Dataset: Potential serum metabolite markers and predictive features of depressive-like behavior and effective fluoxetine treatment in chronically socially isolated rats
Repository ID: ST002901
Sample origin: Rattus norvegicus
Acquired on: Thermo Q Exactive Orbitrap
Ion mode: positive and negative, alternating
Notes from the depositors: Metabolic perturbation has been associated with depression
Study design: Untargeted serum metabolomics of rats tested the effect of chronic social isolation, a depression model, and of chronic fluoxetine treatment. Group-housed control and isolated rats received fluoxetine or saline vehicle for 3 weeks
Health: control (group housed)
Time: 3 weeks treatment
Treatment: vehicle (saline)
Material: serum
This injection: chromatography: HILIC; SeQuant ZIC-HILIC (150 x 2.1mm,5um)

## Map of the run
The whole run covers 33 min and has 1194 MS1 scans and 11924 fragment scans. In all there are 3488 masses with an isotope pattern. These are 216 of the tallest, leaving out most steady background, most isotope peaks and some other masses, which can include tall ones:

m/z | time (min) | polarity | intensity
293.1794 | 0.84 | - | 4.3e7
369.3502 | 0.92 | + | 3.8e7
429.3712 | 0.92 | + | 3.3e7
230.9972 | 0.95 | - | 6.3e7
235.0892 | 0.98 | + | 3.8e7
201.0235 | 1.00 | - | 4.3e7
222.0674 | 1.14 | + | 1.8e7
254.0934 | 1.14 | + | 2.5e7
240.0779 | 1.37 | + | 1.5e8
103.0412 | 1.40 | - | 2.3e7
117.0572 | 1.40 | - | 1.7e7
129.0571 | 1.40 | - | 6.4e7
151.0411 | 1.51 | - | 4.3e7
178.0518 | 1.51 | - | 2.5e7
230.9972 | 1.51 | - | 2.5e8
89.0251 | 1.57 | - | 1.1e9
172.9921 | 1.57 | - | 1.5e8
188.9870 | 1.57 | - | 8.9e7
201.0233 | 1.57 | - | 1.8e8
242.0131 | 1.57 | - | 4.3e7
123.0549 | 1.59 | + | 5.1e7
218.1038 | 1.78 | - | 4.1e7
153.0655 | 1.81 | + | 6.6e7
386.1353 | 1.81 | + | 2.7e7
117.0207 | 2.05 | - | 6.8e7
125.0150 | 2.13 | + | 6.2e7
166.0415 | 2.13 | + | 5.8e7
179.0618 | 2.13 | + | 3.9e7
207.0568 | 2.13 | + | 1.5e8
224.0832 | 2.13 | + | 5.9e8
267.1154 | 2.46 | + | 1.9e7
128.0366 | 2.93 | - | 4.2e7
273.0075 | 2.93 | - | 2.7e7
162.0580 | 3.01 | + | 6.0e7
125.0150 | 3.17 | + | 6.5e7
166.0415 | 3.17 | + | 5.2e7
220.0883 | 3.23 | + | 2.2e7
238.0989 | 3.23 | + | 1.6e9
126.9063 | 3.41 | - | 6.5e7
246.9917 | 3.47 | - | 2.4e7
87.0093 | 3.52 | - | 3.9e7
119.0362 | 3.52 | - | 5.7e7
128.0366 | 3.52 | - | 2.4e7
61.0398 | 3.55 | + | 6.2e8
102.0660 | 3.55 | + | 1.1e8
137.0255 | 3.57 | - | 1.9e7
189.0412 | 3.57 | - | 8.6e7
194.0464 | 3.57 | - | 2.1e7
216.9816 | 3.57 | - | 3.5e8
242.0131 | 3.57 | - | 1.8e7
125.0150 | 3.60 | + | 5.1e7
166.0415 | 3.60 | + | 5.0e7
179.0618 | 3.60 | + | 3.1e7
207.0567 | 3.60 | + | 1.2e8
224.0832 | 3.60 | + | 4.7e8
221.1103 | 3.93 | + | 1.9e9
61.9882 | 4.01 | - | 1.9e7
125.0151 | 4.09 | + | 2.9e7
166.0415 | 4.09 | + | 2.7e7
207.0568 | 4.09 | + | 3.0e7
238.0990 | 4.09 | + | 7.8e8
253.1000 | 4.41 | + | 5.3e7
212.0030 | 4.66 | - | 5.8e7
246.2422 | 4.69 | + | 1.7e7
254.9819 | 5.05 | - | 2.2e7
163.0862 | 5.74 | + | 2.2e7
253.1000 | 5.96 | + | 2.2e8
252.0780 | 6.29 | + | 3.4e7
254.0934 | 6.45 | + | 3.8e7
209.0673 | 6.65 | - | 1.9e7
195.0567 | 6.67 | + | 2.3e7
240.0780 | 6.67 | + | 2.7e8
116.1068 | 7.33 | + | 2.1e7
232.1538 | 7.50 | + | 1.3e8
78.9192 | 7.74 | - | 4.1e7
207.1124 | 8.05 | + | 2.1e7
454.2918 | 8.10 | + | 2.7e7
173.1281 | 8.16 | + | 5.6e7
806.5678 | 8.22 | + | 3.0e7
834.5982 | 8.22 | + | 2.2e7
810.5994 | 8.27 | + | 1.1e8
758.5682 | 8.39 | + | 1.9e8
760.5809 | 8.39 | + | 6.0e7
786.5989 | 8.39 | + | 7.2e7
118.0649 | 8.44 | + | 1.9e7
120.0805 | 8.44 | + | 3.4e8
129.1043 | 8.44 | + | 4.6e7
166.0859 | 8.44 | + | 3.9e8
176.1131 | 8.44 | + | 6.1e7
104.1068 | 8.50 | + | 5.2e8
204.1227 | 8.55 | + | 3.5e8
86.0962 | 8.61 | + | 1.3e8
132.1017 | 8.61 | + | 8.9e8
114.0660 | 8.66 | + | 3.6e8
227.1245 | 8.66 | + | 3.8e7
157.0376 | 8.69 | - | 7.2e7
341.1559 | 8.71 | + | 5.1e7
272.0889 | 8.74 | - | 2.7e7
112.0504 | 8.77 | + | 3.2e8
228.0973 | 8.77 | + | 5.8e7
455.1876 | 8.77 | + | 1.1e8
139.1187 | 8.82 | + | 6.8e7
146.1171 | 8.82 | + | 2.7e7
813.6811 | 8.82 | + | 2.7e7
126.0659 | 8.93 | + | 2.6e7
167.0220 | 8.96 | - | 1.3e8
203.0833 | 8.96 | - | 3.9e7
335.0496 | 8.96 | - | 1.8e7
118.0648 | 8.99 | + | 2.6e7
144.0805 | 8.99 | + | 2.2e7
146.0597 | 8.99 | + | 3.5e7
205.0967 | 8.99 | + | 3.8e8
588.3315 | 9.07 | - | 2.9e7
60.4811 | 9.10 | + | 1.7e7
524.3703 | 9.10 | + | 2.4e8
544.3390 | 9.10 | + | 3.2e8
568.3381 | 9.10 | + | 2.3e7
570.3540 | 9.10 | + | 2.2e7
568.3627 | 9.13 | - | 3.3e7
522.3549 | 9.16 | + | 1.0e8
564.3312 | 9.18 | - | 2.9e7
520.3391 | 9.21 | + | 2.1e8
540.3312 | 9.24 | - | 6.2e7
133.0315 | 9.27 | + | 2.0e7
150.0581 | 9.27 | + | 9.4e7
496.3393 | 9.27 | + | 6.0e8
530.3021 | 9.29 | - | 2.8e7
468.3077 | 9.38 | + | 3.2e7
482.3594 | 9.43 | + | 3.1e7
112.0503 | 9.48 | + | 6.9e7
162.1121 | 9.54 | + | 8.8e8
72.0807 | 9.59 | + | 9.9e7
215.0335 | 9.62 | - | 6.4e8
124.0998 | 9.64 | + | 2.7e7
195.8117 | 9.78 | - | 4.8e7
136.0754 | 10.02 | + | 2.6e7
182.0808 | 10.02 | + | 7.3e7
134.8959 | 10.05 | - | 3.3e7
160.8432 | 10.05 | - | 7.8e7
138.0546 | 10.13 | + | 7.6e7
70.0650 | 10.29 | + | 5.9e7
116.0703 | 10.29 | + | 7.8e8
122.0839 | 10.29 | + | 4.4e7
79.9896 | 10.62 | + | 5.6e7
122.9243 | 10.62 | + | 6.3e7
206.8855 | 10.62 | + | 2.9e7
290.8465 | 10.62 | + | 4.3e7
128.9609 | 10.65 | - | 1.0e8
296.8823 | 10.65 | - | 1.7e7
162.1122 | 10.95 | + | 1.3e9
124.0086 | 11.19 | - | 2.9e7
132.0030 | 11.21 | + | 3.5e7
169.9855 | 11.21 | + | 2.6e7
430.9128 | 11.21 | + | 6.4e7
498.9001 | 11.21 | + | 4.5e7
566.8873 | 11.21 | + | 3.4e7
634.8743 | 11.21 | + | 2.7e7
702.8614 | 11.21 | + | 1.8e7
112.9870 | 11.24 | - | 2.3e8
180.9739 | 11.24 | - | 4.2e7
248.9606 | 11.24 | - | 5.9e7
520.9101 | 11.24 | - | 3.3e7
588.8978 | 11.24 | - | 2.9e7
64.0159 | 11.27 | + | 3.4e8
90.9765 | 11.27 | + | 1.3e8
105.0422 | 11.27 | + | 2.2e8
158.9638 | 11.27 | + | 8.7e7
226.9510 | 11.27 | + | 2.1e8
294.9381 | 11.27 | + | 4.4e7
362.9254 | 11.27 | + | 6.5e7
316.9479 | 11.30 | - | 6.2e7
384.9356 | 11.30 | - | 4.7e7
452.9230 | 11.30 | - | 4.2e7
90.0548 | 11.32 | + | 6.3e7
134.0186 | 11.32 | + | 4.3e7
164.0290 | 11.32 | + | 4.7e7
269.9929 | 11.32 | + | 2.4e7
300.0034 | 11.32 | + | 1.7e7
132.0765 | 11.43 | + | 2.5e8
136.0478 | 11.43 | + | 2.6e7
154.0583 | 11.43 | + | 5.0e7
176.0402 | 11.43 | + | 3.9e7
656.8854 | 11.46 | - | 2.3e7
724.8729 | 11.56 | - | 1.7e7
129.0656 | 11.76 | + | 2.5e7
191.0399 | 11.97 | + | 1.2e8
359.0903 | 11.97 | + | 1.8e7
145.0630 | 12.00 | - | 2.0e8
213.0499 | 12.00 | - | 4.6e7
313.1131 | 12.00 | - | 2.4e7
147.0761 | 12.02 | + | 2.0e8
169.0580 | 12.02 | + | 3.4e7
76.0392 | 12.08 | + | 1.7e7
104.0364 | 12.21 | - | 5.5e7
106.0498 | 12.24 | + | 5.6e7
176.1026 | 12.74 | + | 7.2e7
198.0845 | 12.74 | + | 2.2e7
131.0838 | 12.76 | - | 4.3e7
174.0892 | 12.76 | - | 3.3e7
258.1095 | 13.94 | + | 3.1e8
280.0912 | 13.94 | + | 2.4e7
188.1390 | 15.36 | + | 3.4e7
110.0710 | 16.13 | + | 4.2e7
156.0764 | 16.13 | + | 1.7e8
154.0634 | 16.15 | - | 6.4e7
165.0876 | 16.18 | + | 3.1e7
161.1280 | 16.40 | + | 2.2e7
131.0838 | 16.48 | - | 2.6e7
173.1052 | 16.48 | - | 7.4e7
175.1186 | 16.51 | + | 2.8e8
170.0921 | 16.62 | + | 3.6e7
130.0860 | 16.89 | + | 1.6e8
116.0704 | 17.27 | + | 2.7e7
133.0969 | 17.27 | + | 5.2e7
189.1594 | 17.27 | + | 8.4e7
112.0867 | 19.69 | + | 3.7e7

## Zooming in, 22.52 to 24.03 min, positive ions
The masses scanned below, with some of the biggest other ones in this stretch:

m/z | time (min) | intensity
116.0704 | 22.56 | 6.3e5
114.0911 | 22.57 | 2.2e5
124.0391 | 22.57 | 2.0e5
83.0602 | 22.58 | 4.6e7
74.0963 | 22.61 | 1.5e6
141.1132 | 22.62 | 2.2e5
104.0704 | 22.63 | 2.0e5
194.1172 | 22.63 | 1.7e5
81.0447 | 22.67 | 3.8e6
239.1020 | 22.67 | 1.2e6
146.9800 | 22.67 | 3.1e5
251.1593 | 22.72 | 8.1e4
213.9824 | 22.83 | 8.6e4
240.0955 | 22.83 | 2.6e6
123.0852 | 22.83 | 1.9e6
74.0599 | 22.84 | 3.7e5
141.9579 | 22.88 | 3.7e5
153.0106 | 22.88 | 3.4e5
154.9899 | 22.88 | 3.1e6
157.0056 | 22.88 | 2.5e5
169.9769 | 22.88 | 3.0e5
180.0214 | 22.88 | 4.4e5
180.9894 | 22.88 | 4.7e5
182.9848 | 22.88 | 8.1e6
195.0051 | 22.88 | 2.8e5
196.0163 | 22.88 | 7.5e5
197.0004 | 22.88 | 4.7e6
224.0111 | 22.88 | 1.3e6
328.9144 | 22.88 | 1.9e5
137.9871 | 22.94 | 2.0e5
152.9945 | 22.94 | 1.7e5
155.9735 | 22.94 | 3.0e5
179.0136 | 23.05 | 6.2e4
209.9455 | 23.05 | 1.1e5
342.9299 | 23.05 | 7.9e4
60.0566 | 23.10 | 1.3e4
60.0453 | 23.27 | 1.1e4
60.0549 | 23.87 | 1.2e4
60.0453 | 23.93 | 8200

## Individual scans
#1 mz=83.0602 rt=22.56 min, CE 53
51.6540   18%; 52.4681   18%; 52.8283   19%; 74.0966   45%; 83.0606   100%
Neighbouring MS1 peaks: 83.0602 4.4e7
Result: Ion formula C4H7N2+; adduct and structure open. This scan alone may not settle the call.

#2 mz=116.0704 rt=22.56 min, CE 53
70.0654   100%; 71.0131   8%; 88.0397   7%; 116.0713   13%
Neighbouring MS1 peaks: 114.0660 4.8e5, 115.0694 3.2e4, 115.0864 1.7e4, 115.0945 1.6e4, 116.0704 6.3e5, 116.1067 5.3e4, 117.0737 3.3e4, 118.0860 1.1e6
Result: Precursor loses CH2O2 to 70.0654. Assigned ions: 88.0397 C3H6NO2+, 71.0131 C3H3O2+, 70.0654 C4H8N+. [M+H]+ of C5H9NO2; best candidate, uncertain: Proline, O=C(O)C1CCCN1. Estimated probability 0.59. Likely class: Carboxylic acids and derivatives.
Chance of each structure for C5H9NO2 [M+H]+:
59% Proline, O=C(O)C1CCCN1
41% something else

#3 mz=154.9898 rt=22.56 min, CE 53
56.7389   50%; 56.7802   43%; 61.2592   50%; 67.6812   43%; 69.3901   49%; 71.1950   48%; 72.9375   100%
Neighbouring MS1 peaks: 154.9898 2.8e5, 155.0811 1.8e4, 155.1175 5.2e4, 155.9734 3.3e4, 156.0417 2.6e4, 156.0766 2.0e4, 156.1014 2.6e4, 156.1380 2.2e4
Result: Reads as inorganic or metal-containing ion. This scan alone may not settle the call. Estimated probability 0.78.

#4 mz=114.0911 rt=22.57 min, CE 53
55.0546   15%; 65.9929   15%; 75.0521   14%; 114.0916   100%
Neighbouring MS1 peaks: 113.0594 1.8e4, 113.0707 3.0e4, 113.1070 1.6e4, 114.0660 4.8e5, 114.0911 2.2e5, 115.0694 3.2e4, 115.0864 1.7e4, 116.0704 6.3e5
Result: Tentative composition C6H12NO+. The spectrum may be mixed.

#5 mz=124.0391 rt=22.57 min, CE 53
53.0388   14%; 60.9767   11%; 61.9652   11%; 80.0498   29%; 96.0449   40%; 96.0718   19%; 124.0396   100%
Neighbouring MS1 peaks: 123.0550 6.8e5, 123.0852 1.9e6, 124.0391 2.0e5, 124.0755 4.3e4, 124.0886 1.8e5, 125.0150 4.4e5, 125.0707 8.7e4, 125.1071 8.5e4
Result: Precursor loses CO to 96.0449, CO2 to 80.0498. [M+H]+ of C6H5NO2; best candidate, uncertain: nicotinic acid, O=C(O)c1cccnc1. Estimated probability 0.56. Likely class: Pyridines and derivatives. The spectrum may be mixed.
Chance of each structure for C6H5NO2 [M+H]+:
56% nicotinic acid, O=C(O)c1cccnc1
21% Isonicotinic acid, O=C(O)c1ccncc1
23% something else

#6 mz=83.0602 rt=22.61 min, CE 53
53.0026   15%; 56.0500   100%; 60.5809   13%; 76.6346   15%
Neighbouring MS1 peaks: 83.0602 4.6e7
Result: Precursor loses HCN to 56.0500. Likely formula C4H6N2 ([M+H]+, ion C4H7N2+). Estimated probability 0.94.
Chance of each structure for C4H6N2 [M+H]+:
38% Fomepizole, Cc1cn[nH]c1
9% 4-methylimidazole, Cc1cnc[nH]1
53% something else

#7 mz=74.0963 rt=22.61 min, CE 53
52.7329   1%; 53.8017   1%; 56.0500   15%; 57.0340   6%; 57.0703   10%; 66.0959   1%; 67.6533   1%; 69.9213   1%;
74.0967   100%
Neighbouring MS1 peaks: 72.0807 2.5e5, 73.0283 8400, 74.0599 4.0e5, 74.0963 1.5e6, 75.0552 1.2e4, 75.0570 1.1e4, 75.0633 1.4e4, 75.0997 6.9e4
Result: Precursor loses NH3 to 57.0703. Ion formula C4H12N+; adduct and structure open.

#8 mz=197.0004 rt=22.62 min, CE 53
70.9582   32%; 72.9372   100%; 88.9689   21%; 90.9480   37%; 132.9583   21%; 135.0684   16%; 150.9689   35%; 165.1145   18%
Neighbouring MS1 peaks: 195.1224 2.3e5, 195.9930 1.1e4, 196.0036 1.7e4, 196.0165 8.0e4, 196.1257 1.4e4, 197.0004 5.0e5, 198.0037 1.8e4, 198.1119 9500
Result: Reads as inorganic or metal-containing ion. Estimated probability 0.80.

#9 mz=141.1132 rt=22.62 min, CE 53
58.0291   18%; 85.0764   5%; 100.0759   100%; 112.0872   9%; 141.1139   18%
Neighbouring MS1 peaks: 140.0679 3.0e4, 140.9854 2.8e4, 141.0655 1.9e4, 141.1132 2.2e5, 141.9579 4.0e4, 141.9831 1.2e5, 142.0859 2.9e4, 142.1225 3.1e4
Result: Tentative composition C6H13N4+. Much of the strong signal is not assigned to this ion.

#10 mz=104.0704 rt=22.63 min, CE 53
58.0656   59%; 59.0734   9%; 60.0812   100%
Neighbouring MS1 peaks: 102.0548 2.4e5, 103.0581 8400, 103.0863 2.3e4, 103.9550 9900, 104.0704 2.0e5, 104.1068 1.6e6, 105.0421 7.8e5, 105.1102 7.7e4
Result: Precursor loses CO2 to 60.0812, CH2O2 to 58.0656. Likely formula C4H9NO2 ([M+H]+, ion C4H10NO2+). Estimated probability 0.74. The spectrum may be mixed.

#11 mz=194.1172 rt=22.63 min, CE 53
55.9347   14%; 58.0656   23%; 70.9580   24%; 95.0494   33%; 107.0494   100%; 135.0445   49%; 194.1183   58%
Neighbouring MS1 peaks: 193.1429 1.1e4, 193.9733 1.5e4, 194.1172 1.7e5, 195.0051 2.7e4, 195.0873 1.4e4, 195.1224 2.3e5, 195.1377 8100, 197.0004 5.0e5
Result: Precursor loses C3H9N to 135.0445.

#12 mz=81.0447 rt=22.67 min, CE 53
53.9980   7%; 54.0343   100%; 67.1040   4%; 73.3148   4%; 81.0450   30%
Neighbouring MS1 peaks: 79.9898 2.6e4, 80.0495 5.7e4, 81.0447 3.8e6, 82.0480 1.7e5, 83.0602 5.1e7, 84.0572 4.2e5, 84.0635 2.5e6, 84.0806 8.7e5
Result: Precursor loses HCN to 54.0343. Likely formula C4H4N2 ([M+H]+, ion C4H5N2+). Estimated probability 0.91.
Chance of each structure:
18% Pyrimidine, c1cncnc1 as [M+H]+
7% 1H-imidazol-5-ylmethanol, OCc1cnc[nH]1 as [M+H-H2O]+
3% Pyrazine, c1cnccn1 as [M+H]+
72% something else

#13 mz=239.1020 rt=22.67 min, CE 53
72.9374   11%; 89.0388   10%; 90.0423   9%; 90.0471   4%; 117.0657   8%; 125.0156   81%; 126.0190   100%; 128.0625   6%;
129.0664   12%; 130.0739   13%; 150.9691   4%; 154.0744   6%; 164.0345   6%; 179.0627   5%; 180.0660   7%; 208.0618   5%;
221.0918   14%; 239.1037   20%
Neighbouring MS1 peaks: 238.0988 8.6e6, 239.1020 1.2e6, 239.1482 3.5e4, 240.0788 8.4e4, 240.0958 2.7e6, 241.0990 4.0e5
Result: Precursor loses H2O to 221.0918. Ion formula C13H17ClNO+; adduct and structure open. What was isolated is the M+1 isotope of that ion.

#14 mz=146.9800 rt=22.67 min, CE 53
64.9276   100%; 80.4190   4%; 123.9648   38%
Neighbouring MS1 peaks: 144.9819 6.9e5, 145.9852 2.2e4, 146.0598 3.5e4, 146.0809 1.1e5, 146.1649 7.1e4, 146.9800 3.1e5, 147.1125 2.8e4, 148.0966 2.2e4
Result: Reads as inorganic or metal-containing ion. This scan alone may not settle the call. Estimated probability 0.78.

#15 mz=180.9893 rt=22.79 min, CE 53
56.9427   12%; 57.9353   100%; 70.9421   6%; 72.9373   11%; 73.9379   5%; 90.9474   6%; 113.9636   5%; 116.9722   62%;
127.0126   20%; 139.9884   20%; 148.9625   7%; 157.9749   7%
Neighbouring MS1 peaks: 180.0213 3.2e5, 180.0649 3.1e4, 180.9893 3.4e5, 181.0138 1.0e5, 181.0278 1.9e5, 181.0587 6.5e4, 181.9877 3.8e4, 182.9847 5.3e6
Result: Reads as inorganic or metal-containing ion. Estimated probability 0.80. The spectrum may be mixed.

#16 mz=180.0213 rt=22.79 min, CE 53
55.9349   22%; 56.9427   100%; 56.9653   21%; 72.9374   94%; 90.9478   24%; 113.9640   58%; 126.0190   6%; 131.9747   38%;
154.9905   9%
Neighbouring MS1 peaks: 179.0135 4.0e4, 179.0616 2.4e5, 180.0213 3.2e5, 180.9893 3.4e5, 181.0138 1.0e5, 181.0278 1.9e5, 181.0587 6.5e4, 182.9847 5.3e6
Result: Reads as inorganic or metal-containing ion. Estimated probability 0.80.

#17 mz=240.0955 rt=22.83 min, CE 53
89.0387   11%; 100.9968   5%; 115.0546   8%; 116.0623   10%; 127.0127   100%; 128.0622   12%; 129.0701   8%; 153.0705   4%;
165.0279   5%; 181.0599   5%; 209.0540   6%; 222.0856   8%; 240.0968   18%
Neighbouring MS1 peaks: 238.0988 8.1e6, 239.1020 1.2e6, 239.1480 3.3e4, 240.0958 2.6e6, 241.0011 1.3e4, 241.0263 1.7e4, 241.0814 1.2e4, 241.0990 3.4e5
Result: Ion formula C13H17ClNO+; adduct and structure open. What was isolated is the M+2 isotope of that ion.

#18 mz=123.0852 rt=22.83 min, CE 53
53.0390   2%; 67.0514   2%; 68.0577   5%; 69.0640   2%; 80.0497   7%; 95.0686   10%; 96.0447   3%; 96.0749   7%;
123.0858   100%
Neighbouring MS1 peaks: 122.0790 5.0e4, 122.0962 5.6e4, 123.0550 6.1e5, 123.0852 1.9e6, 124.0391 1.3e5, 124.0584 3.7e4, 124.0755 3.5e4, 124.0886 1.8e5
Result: Precursor loses HCN to 96.0749.

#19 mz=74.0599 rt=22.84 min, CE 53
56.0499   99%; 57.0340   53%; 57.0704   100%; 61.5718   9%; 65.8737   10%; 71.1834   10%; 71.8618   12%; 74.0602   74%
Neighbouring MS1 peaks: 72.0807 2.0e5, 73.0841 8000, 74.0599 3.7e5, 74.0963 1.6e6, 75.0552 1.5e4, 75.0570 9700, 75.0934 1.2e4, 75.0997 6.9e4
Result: Precursor loses NH3 to 57.0340, H2O to 56.0499. Assigned product ions: 57.0340 C3H5O+, 56.0499 C3H6N+. Likely formula C3H7NO ([M+H]+, ion C3H8NO+). Estimated probability 0.89. The spectrum may be mixed.
Chance of each structure for C3H7NO [M+H]+:
51% Aminoacetone, CC(=O)CN
49% something else

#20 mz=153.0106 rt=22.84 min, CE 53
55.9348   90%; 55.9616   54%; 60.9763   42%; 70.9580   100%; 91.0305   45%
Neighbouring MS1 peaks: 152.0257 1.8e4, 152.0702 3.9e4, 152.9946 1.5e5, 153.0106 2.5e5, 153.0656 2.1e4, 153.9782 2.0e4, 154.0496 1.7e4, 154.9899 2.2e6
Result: Reads as inorganic or metal-containing ion. Estimated probability 0.65.

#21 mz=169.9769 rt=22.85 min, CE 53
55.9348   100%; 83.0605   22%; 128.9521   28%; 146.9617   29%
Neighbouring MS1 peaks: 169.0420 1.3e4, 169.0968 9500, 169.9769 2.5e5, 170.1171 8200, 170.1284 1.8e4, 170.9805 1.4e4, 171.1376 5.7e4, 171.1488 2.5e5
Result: Reads as inorganic or metal-containing ion. Estimated probability 0.80.

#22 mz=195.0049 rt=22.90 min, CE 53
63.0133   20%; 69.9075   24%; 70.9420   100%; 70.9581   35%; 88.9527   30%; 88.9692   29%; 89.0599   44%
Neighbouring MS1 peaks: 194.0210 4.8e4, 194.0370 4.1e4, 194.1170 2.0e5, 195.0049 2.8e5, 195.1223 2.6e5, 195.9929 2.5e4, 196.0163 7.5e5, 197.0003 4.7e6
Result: Reads as inorganic or metal-containing ion. Estimated probability 0.80. The spectrum may be mixed.

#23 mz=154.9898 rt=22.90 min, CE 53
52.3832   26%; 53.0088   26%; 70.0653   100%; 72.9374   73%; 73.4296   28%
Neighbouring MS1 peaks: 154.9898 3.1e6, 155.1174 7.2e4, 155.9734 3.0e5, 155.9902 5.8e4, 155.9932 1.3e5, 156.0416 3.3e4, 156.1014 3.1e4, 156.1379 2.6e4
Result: Reads as inorganic or metal-containing ion. This scan alone may not settle the call. Estimated probability 0.78.

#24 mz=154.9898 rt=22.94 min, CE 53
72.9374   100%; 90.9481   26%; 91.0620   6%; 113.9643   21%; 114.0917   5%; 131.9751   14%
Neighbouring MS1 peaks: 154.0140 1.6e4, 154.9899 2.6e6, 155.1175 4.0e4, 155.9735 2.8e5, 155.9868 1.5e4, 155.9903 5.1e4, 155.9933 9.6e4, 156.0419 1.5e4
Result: Reads as inorganic or metal-containing ion. Estimated probability 0.80.

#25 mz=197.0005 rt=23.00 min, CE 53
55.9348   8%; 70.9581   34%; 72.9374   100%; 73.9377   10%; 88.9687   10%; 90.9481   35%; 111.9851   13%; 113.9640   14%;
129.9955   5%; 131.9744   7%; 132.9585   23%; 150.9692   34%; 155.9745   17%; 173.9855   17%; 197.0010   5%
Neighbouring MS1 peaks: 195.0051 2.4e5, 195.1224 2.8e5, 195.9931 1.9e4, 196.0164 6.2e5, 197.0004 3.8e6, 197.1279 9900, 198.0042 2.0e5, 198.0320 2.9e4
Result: Reads as inorganic or metal-containing ion. Estimated probability 0.80.

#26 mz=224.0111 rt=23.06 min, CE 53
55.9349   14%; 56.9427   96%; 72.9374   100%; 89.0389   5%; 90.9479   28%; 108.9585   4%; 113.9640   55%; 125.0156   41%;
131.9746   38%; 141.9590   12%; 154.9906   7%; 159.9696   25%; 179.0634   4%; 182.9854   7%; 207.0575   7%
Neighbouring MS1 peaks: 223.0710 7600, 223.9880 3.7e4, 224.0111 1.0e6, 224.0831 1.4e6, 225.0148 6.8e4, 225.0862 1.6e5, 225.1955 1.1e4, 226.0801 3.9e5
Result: Likely iron adduct ion: FeC7H10N3O2+. Estimated probability 0.87. The spectrum may be mixed.

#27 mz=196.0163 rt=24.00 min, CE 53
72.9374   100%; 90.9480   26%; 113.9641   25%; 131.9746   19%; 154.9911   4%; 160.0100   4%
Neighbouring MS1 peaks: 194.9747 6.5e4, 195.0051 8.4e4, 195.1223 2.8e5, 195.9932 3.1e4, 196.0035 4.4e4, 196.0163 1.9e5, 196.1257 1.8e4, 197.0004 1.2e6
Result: Reads as inorganic or metal-containing ion. Estimated probability 0.80.

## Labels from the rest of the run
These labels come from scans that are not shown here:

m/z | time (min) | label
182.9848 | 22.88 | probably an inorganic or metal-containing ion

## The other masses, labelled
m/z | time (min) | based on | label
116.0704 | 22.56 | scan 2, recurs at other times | tentatively Proline, C5H9NO2 [M+H]+ (perhaps background, or a peak's tail)
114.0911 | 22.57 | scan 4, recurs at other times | tentatively C6H12NO+ (the spectrum may be mixed) (perhaps background, or a peak's tail)
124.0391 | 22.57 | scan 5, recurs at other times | tentatively nicotinic acid, C6H5NO2 [M+H]+ (the spectrum may be mixed) (perhaps background, or a peak's tail)
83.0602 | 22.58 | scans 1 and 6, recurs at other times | probably C4H6N2 [M+H]+ (perhaps background, or a peak's tail)
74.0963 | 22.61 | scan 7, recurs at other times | probably C4H12N+ (perhaps background, or a peak's tail)
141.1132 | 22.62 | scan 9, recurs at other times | tentatively C6H13N4+ (the spectrum may be mixed) (perhaps background, or a peak's tail)
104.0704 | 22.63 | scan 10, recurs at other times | probably C4H9NO2 [M+H]+ (the spectrum may be mixed) (perhaps background, or a peak's tail)
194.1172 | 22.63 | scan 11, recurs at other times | unknown (perhaps background, or a peak's tail)
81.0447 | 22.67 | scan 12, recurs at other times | probably C4H4N2 [M+H]+ (perhaps background, or a peak's tail)
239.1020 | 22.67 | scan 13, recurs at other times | perhaps an isotope peak of C13H17ClNO+ (perhaps background, or a peak's tail)
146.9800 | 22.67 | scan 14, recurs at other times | probably an inorganic or metal-containing ion (perhaps background, or a peak's tail)
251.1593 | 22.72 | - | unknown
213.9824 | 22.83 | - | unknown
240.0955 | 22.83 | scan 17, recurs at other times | perhaps an isotope peak of C13H17ClNO+ (perhaps background, or a peak's tail)
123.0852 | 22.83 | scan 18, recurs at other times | unknown (perhaps background, or a peak's tail)
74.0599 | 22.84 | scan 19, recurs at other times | probably C3H7NO [M+H]+ (the spectrum may be mixed) (perhaps background, or a peak's tail)
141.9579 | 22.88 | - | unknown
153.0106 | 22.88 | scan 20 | probably an inorganic or metal-containing ion
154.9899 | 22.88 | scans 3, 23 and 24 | probably an inorganic or metal-containing ion
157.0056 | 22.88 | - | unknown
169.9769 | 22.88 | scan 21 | probably an inorganic or metal-containing ion
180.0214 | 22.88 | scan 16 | probably an inorganic or metal-containing ion
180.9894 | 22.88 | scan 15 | probably an inorganic or metal-containing ion
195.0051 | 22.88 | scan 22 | probably an inorganic or metal-containing ion
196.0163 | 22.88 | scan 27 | probably an inorganic or metal-containing ion
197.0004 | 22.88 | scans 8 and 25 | probably an inorganic or metal-containing ion
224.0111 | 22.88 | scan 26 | probably an iron adduct ion
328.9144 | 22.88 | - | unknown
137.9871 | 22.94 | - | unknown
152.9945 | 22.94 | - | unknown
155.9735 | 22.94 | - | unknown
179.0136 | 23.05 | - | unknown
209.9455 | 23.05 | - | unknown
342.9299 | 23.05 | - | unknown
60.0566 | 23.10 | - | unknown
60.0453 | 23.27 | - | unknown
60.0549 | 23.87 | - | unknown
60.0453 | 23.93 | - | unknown